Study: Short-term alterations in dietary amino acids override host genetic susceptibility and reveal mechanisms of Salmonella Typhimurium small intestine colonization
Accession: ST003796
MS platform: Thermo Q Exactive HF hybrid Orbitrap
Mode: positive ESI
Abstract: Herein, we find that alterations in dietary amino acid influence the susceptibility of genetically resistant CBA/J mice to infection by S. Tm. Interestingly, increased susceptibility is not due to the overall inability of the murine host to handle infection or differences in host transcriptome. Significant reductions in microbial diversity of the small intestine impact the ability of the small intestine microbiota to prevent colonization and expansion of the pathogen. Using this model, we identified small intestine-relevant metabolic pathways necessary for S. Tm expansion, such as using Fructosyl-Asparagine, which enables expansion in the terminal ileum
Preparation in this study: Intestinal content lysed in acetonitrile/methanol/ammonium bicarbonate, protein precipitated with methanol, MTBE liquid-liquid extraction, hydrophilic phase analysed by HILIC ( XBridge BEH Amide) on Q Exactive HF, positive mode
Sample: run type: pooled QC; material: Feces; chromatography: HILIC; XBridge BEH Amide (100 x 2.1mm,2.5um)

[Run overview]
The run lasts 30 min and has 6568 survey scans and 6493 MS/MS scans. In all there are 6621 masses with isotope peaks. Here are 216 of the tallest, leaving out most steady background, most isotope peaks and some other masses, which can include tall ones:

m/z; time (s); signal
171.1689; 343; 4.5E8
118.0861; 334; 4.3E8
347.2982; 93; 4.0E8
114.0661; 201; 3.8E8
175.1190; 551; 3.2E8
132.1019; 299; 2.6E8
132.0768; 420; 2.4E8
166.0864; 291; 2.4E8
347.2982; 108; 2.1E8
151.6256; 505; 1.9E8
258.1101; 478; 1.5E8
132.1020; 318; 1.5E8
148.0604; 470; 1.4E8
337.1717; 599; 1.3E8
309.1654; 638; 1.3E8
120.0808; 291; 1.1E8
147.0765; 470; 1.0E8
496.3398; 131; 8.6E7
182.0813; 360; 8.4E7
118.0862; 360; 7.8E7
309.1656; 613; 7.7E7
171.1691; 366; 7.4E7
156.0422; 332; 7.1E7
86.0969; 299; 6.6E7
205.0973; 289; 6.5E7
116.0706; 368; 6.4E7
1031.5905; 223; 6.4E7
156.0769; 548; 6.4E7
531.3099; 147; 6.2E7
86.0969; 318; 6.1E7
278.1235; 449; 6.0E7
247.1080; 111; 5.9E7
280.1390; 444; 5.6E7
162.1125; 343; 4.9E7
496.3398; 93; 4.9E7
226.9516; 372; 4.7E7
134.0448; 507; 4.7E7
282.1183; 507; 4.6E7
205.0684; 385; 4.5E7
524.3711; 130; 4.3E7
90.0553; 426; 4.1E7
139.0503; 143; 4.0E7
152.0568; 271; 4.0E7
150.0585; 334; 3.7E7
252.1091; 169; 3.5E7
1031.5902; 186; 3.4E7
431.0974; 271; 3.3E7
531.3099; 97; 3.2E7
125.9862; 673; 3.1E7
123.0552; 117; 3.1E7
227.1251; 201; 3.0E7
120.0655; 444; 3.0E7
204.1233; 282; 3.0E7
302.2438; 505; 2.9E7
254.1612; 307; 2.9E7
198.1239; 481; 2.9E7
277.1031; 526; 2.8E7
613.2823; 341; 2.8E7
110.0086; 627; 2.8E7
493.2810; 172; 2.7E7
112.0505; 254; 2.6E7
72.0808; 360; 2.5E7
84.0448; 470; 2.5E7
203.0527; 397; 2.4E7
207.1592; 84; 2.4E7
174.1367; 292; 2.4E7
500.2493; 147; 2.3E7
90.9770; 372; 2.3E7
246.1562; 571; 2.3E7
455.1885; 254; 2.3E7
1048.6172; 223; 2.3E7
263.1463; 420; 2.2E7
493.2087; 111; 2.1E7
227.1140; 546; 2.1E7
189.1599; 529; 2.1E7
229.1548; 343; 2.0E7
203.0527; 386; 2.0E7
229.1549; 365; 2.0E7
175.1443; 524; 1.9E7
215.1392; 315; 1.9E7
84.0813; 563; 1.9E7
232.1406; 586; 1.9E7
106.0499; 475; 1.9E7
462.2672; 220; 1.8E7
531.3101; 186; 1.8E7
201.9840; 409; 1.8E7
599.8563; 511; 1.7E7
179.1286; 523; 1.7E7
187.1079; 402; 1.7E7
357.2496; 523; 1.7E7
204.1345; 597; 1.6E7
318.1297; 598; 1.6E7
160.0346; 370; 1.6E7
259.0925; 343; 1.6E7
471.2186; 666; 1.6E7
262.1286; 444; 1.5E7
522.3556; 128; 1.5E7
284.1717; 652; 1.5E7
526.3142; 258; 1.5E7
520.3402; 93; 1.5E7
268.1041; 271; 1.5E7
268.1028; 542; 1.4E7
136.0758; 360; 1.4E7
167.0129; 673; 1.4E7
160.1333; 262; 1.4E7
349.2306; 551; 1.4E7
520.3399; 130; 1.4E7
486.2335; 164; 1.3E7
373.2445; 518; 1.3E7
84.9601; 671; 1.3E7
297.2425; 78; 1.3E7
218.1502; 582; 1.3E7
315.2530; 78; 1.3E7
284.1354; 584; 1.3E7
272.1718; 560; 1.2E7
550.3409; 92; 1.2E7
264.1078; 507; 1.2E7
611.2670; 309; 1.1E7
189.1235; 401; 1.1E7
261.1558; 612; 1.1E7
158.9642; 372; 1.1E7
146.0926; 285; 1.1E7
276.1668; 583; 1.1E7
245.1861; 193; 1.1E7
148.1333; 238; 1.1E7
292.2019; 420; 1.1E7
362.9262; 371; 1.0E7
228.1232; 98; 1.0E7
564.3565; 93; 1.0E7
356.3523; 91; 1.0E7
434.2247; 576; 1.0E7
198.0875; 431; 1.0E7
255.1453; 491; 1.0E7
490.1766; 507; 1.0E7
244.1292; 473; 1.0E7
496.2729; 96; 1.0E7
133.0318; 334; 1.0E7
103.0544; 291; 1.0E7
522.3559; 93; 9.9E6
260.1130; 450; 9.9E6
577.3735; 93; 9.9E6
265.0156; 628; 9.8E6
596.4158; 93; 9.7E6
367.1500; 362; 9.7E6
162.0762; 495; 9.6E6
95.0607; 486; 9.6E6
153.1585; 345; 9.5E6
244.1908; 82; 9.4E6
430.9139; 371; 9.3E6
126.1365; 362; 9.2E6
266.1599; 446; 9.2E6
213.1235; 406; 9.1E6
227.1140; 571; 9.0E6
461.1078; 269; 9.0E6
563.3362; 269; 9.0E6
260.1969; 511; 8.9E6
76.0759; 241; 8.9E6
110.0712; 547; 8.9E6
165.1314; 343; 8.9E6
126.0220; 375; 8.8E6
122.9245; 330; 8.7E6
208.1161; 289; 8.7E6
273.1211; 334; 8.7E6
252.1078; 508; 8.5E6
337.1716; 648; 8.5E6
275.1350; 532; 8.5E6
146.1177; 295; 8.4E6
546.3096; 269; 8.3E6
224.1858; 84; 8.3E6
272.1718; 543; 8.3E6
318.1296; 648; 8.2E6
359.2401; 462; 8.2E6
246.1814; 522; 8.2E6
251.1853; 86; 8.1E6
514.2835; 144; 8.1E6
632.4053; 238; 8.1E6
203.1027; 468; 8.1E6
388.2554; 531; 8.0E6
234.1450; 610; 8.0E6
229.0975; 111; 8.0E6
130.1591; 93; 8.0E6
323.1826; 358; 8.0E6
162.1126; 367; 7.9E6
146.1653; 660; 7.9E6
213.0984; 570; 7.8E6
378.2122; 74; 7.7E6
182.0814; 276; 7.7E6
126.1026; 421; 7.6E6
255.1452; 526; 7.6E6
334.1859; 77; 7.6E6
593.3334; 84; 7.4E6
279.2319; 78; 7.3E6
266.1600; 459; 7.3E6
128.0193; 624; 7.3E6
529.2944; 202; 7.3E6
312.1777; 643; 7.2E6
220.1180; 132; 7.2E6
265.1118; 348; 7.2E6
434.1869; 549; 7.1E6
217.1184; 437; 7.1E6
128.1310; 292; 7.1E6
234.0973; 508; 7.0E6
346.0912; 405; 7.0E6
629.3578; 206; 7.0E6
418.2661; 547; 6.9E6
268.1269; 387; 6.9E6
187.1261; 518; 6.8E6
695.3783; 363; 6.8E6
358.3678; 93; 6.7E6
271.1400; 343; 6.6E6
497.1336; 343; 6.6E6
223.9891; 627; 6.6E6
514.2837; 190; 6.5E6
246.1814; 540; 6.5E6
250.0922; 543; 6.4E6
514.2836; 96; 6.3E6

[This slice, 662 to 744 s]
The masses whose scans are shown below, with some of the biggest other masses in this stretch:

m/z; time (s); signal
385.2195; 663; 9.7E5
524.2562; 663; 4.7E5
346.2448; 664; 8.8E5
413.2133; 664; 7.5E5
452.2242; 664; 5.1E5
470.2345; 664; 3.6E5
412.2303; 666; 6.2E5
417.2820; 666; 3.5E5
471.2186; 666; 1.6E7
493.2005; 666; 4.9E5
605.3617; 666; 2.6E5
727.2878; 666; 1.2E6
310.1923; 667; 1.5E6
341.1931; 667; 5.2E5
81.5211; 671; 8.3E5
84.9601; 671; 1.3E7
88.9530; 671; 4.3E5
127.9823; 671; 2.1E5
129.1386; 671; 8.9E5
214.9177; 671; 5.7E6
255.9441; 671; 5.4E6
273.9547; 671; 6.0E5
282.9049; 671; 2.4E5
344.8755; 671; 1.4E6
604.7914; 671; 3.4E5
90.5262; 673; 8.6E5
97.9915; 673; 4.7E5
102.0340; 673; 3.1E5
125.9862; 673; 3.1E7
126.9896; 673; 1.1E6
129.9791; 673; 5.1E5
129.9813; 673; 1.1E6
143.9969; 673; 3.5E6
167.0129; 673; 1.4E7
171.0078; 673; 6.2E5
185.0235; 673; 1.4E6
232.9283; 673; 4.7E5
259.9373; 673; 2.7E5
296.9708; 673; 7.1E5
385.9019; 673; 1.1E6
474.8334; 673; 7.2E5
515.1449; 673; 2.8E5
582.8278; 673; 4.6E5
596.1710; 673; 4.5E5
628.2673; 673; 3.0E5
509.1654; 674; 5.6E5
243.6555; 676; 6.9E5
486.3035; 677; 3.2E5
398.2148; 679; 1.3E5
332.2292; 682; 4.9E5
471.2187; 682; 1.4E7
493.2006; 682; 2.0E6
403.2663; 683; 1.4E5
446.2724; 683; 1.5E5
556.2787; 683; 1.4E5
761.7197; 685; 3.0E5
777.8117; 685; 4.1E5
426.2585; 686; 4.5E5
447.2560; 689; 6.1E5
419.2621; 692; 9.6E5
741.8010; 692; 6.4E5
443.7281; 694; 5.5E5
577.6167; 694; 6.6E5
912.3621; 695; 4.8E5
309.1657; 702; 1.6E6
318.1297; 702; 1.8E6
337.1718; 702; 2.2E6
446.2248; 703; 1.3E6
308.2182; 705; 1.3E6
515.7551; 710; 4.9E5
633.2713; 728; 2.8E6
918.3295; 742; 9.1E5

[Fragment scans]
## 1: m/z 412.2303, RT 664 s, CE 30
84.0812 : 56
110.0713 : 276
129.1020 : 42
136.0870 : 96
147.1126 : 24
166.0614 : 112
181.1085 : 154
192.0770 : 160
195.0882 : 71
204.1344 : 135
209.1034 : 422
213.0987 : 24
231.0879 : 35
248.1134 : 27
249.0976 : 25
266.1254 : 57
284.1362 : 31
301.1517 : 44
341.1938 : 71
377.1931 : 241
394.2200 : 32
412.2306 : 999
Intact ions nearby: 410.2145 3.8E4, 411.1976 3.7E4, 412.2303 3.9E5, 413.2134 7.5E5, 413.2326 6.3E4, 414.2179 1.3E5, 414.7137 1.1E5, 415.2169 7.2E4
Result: C17H30N7O5+; most likely C17H29N7O5 as [M+H]+. No structure assigned. Confidence 1.00. Likely class: Polypeptides.
Chance of each structure for C17H29N7O5 [M+H]+:
- CC(N)C(=O)NC(Cc1cnc[nH]1)C(=O)NCC(=O)NC(CCCCN)C(=O)O (in silico), p=0.20
- not listed, p=0.80
Annotated peaks:
- 84.0812 C5H10N+
- 110.0713 C5H8N3+
- 129.1020 C6H13N2O+
- 136.0870 C7H10N3+
- 147.1126 C6H15N2O2+
- 166.0614 C7H8N3O2+
- 181.1085 C8H13N4O+
- 192.0770 C9H10N3O2+
- 195.0882 C8H11N4O2+
- 204.1344 C8H18N3O3+
- 209.1034 C9H13N4O2+
- 213.0987 C8H13N4O3+
- 249.0976 C11H13N4O3+
- 266.1254 C11H16N5O3+
- 284.1362 C11H18N5O4+
- 301.1517 C12H21N4O5+
- 341.1938 C14H25N6O4+
- 377.1931 C17H25N6O4+
- 394.2200 C17H28N7O4+
- 412.2306 C17H30N7O5+ (precursor)

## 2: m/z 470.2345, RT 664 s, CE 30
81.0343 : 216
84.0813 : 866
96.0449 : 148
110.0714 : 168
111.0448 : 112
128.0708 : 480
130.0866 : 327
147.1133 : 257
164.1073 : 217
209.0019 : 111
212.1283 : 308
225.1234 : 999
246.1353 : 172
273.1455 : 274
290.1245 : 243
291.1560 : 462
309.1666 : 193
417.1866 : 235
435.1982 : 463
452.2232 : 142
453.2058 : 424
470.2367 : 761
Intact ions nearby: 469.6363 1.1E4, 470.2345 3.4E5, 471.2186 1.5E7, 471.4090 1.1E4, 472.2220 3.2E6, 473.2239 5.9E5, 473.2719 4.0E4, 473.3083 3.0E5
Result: Formula only (level 4): ion C18H36N3O11+; adduct uncertain.
Annotated peaks:
- 81.0343 C5H5O+
- 84.0813 C5H10N+
- 96.0449 C5H6NO+
- 110.0714 C5H8N3+
- 111.0448 C6H7O2+
- 128.0708 C6H10NO2+
- 130.0866 C6H12NO2+
- 147.1133 C6H15N2O2+
- 164.1073 C10H14NO+
- 212.1283 C11H18NO3+
- 225.1234 C11H17N2O3+
- 273.1455 C12H21N2O5+
- 290.1245 C12H20NO7+
- 291.1560 C12H23N2O6+
- 309.1666 C12H25N2O7+
- 417.1866 C18H29N2O9+
- 435.1982 C18H31N2O10+
- 452.2232 C18H34N3O10+
- 470.2367 C18H36N3O11+ (precursor)

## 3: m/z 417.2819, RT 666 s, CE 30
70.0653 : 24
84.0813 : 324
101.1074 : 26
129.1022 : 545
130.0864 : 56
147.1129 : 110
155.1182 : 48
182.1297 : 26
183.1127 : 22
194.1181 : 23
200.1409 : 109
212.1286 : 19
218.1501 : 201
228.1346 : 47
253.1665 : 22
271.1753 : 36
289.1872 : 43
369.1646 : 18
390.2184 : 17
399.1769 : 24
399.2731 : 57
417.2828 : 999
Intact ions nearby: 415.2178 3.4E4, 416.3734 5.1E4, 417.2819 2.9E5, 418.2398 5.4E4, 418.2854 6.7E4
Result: C18H37N6O5+; most likely C18H36N6O5 as [M+H]+. No structure assigned. Confidence 0.99. Likely class: Polypeptides.
Chance of each structure for C18H36N6O5 [M+H]+:
- CC(NC(=O)C(N)CCCCN)C(=O)NC(C)C(=O)NC(CCCCN)C(=O)O (in silico), p=0.07
- CC(N)C(=O)NC(CCCCN)C(=O)NC(C)C(=O)NC(CCCCN)C(=O)O (in silico), p=0.04
- not listed, p=0.89
Annotated peaks:
- 70.0653 C4H8N+
- 84.0813 C5H10N+
- 101.1074 C5H13N2+
- 129.1022 C6H13N2O+
- 130.0864 C6H12NO2+
- 147.1129 C6H15N2O2+
- 155.1182 C8H15N2O+
- 182.1297 C9H16N3O+
- 183.1127 C9H15N2O2+
- 194.1181 C11H16NO2+
- 218.1501 C9H20N3O3+
- 228.1346 C10H18N3O3+
- 253.1665 C12H21N4O2+
- 289.1872 C12H25N4O4+
- 417.2828 C18H37N6O5+ (precursor)

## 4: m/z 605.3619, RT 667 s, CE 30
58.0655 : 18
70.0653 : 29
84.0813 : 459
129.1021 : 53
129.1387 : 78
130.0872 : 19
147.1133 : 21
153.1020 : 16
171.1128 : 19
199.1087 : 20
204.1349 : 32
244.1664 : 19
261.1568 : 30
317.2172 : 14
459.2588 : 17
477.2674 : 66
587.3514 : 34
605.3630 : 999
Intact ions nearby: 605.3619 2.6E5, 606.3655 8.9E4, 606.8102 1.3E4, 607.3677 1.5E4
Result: By mass alone: 129.1387 C7H17N2+, 129.1021 C6H13N2O+, 84.0813 C5H10N+, 70.0653 C4H8N+. Possible markers: 84.0813 (lysine or pipecolate immonium).

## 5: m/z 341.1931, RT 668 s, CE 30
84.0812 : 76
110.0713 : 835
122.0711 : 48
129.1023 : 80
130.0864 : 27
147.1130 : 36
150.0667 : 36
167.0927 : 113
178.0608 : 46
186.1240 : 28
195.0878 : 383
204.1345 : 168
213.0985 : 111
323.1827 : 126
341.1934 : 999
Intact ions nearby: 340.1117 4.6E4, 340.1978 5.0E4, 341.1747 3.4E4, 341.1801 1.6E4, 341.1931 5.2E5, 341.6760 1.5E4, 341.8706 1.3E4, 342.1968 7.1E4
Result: Comes out with scan 1, whose fragments include this mass, so it may be a piece broken off in the ion source. Without that clue: C14H25N6O4+; most likely C14H24N6O4 as [M+H]+. No structure assigned. Confidence 1.00.
Annotated peaks:
- 84.0812 C5H10N+
- 110.0713 C5H8N3+
- 122.0711 C6H8N3+
- 129.1023 C6H13N2O+
- 147.1130 C6H15N2O2+
- 150.0667 C7H8N3O+
- 167.0927 C7H11N4O+
- 178.0608 C8H8N3O2+
- 195.0878 C8H11N4O2+
- 204.1345 C8H18N3O3+
- 213.0985 C8H13N4O3+
- 323.1827 C14H23N6O3+
- 341.1934 C14H25N6O4+ (precursor)

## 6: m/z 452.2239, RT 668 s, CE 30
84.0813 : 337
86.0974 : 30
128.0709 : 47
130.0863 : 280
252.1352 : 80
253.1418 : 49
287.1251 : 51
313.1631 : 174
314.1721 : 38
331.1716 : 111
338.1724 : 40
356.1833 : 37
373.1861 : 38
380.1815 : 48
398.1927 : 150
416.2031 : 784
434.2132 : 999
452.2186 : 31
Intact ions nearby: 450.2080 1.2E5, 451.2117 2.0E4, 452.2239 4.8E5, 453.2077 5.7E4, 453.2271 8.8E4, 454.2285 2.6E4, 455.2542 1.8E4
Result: Comes out with scan 2, which has this ion among its fragments, so it may be a piece formed before the scan. Going by this scan only: Tentative formulas, best first: C18H34N3O10+ 0.70. The first would be C18H33N3O10 as [M+H]+. Under C18H34N3O10+: fragments: 434.2132 C18H32N3O9+, 416.2031 C18H30N3O8+, 398.1927 C18H28N3O7+, 380.1815 C18H26N3O6+, 331.1716 C11H27N2O9+, 130.0863 C6H12NO2+, 128.0709 C6H10NO2+, 84.0813 C5H10N+. Mass differences fit H2O to 434.2132, 2 H2O to 416.2031, 3 H2O to 398.1927.

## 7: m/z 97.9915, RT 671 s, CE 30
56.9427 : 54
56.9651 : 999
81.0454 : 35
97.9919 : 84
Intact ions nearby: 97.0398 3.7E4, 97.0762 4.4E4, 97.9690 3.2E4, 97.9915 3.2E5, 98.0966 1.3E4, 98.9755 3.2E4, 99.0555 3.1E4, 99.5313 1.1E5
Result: Likely inorganic or metal-containing ion. Confidence 0.65.

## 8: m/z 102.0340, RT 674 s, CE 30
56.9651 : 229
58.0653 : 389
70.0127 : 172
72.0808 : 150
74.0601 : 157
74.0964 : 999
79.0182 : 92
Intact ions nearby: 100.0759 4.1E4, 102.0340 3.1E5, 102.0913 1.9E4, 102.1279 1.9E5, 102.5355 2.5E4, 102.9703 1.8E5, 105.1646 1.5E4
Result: Not annotated.

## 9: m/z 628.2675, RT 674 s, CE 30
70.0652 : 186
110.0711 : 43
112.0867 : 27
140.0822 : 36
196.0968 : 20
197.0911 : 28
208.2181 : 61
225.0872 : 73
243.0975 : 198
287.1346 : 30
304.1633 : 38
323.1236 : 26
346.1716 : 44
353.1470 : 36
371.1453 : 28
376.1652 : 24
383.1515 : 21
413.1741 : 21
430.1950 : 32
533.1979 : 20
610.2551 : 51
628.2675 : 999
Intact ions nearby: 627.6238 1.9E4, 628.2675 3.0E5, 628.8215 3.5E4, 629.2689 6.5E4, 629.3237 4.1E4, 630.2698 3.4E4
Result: Ion C32H39FN3O9+; neutral C32H38FN3O9, RDBE 15; structure open.
Annotated peaks:
- 70.0652 C4H8N+
- 110.0711 C5H8N3+
- 112.0867 C5H10N3+
- 196.0968 C10H14NO3+
- 225.0872 C10H13N2O4+
- 243.0975 C10H15N2O5+
- 287.1346 C10H23O9+
- 346.1716 C22H21FN3+
- 353.1470 C17H23NO7+•
- 376.1652 C22H22N3O3+
- 533.1979 C31H30FO7+
- 610.2551 C32H37FN3O8+
- 628.2675 C32H39FN3O9+ (precursor)

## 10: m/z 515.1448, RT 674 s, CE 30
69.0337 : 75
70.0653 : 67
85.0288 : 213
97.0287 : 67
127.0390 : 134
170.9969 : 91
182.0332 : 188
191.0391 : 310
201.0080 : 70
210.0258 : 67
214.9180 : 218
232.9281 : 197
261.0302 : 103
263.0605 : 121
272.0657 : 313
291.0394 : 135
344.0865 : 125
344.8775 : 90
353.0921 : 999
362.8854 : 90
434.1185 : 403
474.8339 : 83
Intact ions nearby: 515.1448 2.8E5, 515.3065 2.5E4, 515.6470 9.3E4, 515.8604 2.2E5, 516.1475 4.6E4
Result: Mass differences fit C6H10O5 to 353.0921, C12H20O10 to 191.0391. By mass alone: 127.0390 C6H7O3+, 97.0287 C5H5O2+, 85.0288 C4H5O2+, 70.0653 C4H8N+, 69.0337 C4H5O+.

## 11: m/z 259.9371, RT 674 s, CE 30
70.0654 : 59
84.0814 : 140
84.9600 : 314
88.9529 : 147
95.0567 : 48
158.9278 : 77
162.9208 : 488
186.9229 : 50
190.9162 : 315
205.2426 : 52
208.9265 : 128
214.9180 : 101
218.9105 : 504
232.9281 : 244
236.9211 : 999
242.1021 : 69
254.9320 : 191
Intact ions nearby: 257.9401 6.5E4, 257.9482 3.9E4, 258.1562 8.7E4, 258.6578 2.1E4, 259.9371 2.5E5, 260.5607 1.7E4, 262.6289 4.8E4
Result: Likely inorganic or metal-containing ion. Confidence 0.80.

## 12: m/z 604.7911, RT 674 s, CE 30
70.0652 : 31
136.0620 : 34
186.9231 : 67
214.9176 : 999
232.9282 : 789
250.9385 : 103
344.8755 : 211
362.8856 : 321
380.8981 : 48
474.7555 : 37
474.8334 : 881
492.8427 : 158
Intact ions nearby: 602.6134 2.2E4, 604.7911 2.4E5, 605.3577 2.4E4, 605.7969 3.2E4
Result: Likely inorganic or metal-containing ion. Confidence 0.80.

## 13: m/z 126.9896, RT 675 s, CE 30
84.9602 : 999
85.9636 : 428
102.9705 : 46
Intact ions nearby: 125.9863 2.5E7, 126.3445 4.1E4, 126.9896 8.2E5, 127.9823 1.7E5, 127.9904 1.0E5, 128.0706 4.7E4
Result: Likely inorganic or metal-containing ion. Confidence 0.80.

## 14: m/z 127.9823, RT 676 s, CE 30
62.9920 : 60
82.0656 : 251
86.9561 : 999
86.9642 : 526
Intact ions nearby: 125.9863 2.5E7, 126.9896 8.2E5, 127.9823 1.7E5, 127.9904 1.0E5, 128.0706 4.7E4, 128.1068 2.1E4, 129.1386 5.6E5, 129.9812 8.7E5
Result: Likely inorganic or metal-containing ion. Confidence 0.80. The spectrum may be mixed.

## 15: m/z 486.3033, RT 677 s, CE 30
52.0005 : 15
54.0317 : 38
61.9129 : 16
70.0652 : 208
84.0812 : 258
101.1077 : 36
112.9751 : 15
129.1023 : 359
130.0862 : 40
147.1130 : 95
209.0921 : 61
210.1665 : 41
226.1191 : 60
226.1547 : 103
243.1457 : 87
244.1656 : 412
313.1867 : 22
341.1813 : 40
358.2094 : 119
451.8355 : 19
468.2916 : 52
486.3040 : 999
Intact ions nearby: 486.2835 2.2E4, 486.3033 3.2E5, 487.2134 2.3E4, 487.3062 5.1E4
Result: C21H40N7O6+; most likely C21H39N7O6 as [M+H]+. No structure assigned. Confidence 1.00. Likely class: Polypeptides.
Chance of each structure for C21H39N7O6 [M+H]+:
- NCCCCC(N)C(=O)NC(CC(N)=O)C(=O)N1CCCC1C(=O)NC(CCCCN)C(=O)O (in silico), p=0.17
- not listed, p=0.83
Annotated peaks:
- 70.0652 C4H8N+
- 84.0812 C5H10N+
- 101.1077 C5H13N2+
- 129.1023 C6H13N2O+
- 130.0862 C6H12NO2+
- 147.1130 C6H15N2O2+
- 209.0921 C10H13N2O3+
- 226.1191 C10H16N3O3+
- 226.1547 C11H20N3O2+
- 243.1457 C10H19N4O3+
- 244.1656 C11H22N3O3+
- 313.1867 C14H25N4O4+
- 358.2094 C15H28N5O5+
- 486.3040 C21H40N7O6+ (precursor)

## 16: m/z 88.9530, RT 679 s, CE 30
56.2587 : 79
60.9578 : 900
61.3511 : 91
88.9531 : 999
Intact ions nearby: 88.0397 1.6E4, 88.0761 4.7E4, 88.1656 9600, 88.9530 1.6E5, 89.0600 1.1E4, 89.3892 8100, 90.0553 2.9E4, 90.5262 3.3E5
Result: Likely inorganic or metal-containing ion. This scan alone may not settle the call. Confidence 0.78.

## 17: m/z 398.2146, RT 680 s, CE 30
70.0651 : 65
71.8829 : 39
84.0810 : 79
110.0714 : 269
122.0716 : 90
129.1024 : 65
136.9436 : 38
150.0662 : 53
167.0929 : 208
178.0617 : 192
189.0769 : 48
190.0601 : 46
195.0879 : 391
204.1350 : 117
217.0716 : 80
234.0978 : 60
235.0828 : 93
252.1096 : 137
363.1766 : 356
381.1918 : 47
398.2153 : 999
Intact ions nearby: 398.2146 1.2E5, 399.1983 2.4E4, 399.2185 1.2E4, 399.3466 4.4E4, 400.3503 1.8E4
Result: C16H28N7O5+; most likely C16H27N7O5 as [M+H]+. No structure assigned. Confidence 0.88. Likely class: Polypeptides.
Annotated peaks:
- 70.0651 C4H8N+
- 84.0810 C5H10N+
- 110.0714 C5H8N3+
- 122.0716 C6H8N3+
- 129.1024 C6H13N2O+
- 150.0662 C7H8N3O+
- 167.0929 C7H11N4O+
- 178.0617 C8H8N3O2+
- 190.0601 C7H6N6O+•
- 195.0879 C8H11N4O2+
- 204.1350 C8H18N3O3+
- 217.0716 C10H9N4O2+
- 235.0828 C10H11N4O3+
- 252.1096 C10H14N5O3+
- 398.2153 C16H28N7O5+ (precursor)

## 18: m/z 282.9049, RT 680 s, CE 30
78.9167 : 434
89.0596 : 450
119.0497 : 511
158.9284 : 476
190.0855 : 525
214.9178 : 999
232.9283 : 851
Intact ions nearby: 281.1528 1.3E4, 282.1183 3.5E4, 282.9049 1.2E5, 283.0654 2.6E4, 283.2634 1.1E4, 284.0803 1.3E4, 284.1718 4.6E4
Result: Likely inorganic or metal-containing ion. Confidence 0.65.

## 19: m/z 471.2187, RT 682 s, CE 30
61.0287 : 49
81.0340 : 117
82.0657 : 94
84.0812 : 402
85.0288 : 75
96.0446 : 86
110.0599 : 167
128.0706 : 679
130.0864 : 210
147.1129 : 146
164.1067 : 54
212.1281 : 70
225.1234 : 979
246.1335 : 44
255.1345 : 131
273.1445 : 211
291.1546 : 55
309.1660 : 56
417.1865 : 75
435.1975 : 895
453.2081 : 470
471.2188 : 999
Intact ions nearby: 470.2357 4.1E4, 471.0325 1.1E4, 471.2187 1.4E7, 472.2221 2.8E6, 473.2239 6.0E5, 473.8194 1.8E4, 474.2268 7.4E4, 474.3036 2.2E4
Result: Ion formula C18H35N2O12+; adduct and structure open. Confidence 0.92.
Annotated peaks:
- 61.0287 C2H5O2+
- 81.0340 C5H5O+
- 82.0657 C5H8N+
- 84.0812 C5H10N+
- 85.0288 C4H5O2+
- 96.0446 C5H6NO+
- 110.0599 C6H8NO+
- 128.0706 C6H10NO2+
- 130.0864 C6H12NO2+
- 147.1129 C6H15N2O2+
- 164.1067 C10H14NO+
- 212.1281 C11H18NO3+
- 225.1234 C11H17N2O3+
- 246.1335 C11H20NO5+
- 255.1345 C12H19N2O4+
- 273.1445 C12H21N2O5+
- 291.1546 C12H23N2O6+
- 309.1660 C12H25N2O7+
- 417.1865 C18H29N2O9+
- 435.1975 C18H31N2O10+
- 453.2081 C18H33N2O11+
- 471.2188 C18H35N2O12+ (precursor)

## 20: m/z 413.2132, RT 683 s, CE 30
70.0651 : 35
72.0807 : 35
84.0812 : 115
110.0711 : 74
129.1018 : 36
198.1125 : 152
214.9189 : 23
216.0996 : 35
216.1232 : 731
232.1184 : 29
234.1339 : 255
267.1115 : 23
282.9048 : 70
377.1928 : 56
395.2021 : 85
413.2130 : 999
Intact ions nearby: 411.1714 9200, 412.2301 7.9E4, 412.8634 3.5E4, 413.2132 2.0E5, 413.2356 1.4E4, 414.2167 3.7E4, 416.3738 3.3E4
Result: C16H33N2O10+; most likely C16H32N2O10 as [M+H]+. No structure assigned. Confidence 0.97.
Annotated peaks:
- 70.0651 C4H8N+
- 72.0807 C4H10N+
- 84.0812 C5H10N+
- 129.1018 C6H13N2O+
- 198.1125 C10H16NO3+
- 216.1232 C10H18NO4+
- 234.1339 C10H20NO5+
- 377.1928 C16H29N2O8+
- 395.2021 C16H31N2O9+
- 413.2130 C16H33N2O10+ (precursor)

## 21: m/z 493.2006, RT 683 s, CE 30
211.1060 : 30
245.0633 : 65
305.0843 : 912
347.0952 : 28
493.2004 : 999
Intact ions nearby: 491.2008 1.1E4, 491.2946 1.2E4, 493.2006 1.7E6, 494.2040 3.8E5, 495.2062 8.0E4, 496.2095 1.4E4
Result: C18H34N2NaO12+; most likely C18H34N2O12 as [M+Na]+. No structure assigned. Confidence 0.99.
Annotated peaks:
- 245.0633 C8H14NaO7+
- 305.0843 C10H18NaO9+
- 493.2004 C18H34N2NaO12+ (precursor)

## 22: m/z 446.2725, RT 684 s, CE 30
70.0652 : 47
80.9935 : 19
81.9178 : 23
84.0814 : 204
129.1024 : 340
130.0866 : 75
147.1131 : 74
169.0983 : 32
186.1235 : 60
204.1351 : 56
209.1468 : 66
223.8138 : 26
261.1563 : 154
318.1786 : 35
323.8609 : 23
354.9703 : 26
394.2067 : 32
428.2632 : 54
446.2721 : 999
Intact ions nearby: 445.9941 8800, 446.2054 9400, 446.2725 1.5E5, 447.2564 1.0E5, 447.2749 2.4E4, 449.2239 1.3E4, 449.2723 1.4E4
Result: C18H36N7O6+; most likely C18H35N7O6 as [M+H]+. No structure assigned. Confidence 0.98. Likely class: Polypeptides.
Chance of each structure for C18H35N7O6 [M+H]+:
- NCCCCC(N)C(=O)NCC(=O)NCC(=O)NCC(=O)NC(CCCCN)C(=O)O, p=0.12
- NCCCCC(N)C(=O)NCC(=O)NC(CC(N)=O)C(=O)NC(CCCCN)C(=O)O, p=0.06
- not listed, p=0.82
Annotated peaks:
- 70.0652 C4H8N+
- 84.0814 C5H10N+
- 129.1024 C6H13N2O+
- 130.0866 C6H12NO2+
- 147.1131 C6H15N2O2+
- 169.0983 C8H13N2O2+
- 186.1235 C8H16N3O2+
- 204.1351 C8H18N3O3+
- 261.1563 C10H21N4O4+
- 428.2632 C18H34N7O5+
- 446.2721 C18H36N7O6+ (precursor)

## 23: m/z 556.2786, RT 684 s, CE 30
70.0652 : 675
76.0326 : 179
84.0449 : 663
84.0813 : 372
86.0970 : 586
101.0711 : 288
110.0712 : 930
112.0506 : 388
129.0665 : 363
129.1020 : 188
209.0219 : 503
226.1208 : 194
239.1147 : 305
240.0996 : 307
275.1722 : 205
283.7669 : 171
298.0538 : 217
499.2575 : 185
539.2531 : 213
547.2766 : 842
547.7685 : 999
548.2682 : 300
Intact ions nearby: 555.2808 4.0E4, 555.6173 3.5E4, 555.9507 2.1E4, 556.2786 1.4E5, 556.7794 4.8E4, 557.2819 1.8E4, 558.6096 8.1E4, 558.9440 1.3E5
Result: Mass differences fit NH3 to 539.2531. By mass alone: 129.1020 C6H13N2O+, 112.0506 C4H6N3O+, 110.0712 C5H8N3+, 101.0711 C4H9N2O+, 86.0970 C5H12N+, 84.0813 C5H10N+, 84.0449 C4H6NO+, 70.0652 C4H8N+. Possible markers: 110.0712 (histidine immonium), 86.0970 (leucine or isoleucine immonium), 84.0813 (lysine or pipecolate immonium).

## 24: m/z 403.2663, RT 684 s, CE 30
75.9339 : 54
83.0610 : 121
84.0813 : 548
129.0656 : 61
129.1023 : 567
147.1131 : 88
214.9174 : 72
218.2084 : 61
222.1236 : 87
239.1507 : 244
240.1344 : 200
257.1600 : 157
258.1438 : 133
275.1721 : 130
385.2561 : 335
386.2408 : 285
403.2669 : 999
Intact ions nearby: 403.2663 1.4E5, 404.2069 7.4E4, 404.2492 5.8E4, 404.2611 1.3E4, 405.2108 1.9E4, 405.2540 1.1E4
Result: Ion formula probably C17H35N6O5+. Confidence 0.75.
Chance of each structure for C17H34N6O5 [M+H]+:
- glutaminyllysyllysine, NCCCCC(NC(=O)C(CCCCN)NC(=O)C(N)CCC(N)=O)C(=O)O, p=0.13
- Lys-Gln-Lys, NCCCCC(N)C(=O)NC(CCC(N)=O)C(=O)NC(CCCCN)C(=O)O, p=0.10
- Lys-Lys-Gln, NCCCCC(N)C(=O)NC(CCCCN)C(=O)NC(CCC(N)=O)C(=O)O, p=0.06
- not listed, p=0.71
Annotated peaks:
- 83.0610 C4H7N2+
- 84.0813 C5H10N+
- 129.0656 C5H9N2O2+
- 129.1023 C6H13N2O+
- 147.1131 C6H15N2O2+
- 239.1507 C11H19N4O2+
- 240.1344 C11H18N3O3+
- 258.1438 C9H18N6O3+•
- 275.1721 C11H23N4O4+
- 385.2561 C17H33N6O4+
- 386.2408 C17H32N5O5+
- 403.2669 C17H35N6O5+ (precursor)

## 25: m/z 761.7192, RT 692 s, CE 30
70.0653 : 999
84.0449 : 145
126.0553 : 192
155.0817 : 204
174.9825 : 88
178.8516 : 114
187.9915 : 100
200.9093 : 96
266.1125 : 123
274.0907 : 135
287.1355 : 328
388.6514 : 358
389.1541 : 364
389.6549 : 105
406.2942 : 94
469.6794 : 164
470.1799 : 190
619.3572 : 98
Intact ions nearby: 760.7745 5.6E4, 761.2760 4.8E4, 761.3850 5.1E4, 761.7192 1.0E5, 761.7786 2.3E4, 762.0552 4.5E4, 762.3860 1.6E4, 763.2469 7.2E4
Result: By mass alone: 155.0817 C7H11N2O2+, 126.0553 C6H8NO2+, 84.0449 C4H6NO+, 70.0653 C4H8N+. Possible markers: 70.0653 (proline immonium). The spectrum may be mixed.

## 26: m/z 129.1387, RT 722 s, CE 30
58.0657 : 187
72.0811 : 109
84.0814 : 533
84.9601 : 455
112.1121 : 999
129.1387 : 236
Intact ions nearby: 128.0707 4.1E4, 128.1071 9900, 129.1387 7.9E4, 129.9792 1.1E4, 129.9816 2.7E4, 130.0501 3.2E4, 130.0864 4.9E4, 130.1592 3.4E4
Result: Ion formula C7H17N2+; adduct and structure open. Confidence 1.00. Likely class: Organonitrogen compounds. Possibly formed in the source.
Annotated peaks:
- 58.0657 C3H8N+
- 72.0811 C4H10N+
- 84.0814 C5H10N+
- 112.1121 C7H14N+
- 129.1387 C7H17N2+ (precursor)

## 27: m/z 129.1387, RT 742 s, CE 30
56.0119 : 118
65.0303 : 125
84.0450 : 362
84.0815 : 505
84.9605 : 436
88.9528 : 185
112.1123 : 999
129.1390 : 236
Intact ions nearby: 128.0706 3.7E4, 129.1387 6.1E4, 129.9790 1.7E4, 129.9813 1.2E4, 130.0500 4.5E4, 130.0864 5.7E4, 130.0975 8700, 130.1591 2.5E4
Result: Ion formula C7H17N2+; adduct and structure open. Possibly formed in the source. Confidence 1.00.
Annotated peaks:
- 84.0815 C5H10N+
- 112.1123 C7H14N+
- 129.1390 C7H17N2+ (precursor)

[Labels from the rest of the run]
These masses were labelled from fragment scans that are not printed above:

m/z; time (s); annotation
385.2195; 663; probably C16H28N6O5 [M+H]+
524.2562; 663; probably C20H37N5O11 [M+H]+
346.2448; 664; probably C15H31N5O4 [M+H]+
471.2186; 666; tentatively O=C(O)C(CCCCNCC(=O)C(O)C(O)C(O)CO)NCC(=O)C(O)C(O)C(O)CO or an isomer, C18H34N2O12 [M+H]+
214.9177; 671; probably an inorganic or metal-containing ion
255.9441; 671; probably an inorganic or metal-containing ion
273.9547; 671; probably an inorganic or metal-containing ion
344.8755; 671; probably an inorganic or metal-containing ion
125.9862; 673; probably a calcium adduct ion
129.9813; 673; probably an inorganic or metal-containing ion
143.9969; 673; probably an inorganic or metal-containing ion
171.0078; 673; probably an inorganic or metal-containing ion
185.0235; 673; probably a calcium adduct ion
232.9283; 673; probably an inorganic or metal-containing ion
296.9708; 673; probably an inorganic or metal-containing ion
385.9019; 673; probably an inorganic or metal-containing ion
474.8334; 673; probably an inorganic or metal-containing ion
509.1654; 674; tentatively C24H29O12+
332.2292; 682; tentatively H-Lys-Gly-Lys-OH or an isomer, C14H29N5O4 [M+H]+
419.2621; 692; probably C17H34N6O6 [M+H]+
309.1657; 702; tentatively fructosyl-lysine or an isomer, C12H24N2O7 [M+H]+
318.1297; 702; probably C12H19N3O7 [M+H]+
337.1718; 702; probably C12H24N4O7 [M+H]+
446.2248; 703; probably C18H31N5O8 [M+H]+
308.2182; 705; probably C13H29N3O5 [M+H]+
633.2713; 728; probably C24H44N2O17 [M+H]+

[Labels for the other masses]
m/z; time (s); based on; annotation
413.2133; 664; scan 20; probably C16H32N2O10 [M+H]+
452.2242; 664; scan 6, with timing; probably an in-source fragment of the molecule that gives 470.2345 (C18H36N3O11+)
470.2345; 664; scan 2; C18H36N3O11+
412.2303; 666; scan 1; probably C17H29N7O5 [M+H]+
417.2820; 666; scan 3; probably C18H36N6O5 [M+H]+
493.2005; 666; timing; probably [M+Na]+ of the molecule that gives 471.2186 (C18H34N2O12)
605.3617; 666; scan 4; unknown
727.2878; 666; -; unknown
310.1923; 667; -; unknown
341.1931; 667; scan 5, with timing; C14H25N6O4+, probably an in-source fragment of the molecule that gives 412.2303 (C17H29N7O5)
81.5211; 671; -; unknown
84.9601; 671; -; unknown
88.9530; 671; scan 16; probably an inorganic or metal-containing ion
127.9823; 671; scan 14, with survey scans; probably an isotope peak of 125.9862
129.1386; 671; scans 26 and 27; C7H17N2+
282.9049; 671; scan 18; probably an inorganic or metal-containing ion
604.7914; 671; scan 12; probably an inorganic or metal-containing ion
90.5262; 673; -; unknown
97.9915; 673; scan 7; probably an inorganic or metal-containing ion
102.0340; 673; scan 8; unknown
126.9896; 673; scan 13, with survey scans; probably an isotope peak of 125.9862
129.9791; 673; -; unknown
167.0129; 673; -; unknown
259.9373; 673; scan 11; probably an inorganic or metal-containing ion
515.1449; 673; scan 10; unknown
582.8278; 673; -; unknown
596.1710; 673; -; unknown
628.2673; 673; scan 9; C32H39FN3O9+
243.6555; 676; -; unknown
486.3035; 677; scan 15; probably C21H39N7O6 [M+H]+
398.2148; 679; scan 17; probably C16H27N7O5 [M+H]+
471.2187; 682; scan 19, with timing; probably [M+H]+ of the molecule that gives 493.2006 (C18H34N2O12)
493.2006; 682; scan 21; probably C18H34N2O12 [M+Na]+
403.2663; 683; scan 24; tentatively C17H35N6O5+
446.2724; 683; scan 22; probably C18H35N7O6 [M+H]+
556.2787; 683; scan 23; unknown
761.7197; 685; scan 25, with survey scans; probably an isotope peak of 761.3854
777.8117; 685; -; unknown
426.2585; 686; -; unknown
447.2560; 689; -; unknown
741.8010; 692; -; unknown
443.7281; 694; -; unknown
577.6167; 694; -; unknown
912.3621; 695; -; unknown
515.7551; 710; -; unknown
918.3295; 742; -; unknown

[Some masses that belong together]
- At 666 s, 2 masses probably come from one molecule, tentatively O=C(O)C(CCCCNCC(=O)C(O)C(O)C(O)CO)NCC(=O)C(O)C(O)C(O)CO or an isomer (C18H34N2O12): 471.2186 [M+H]+ and 493.2005 [M+Na]+.
- At 666 s, 2 masses probably come from one molecule, C17H29N7O5: 412.2303 [M+H]+ and 341.1931 fragment.
- At 682 s, 2 masses probably come from one molecule, C18H34N2O12: 493.2006 [M+Na]+ and 471.2187 [M+H]+.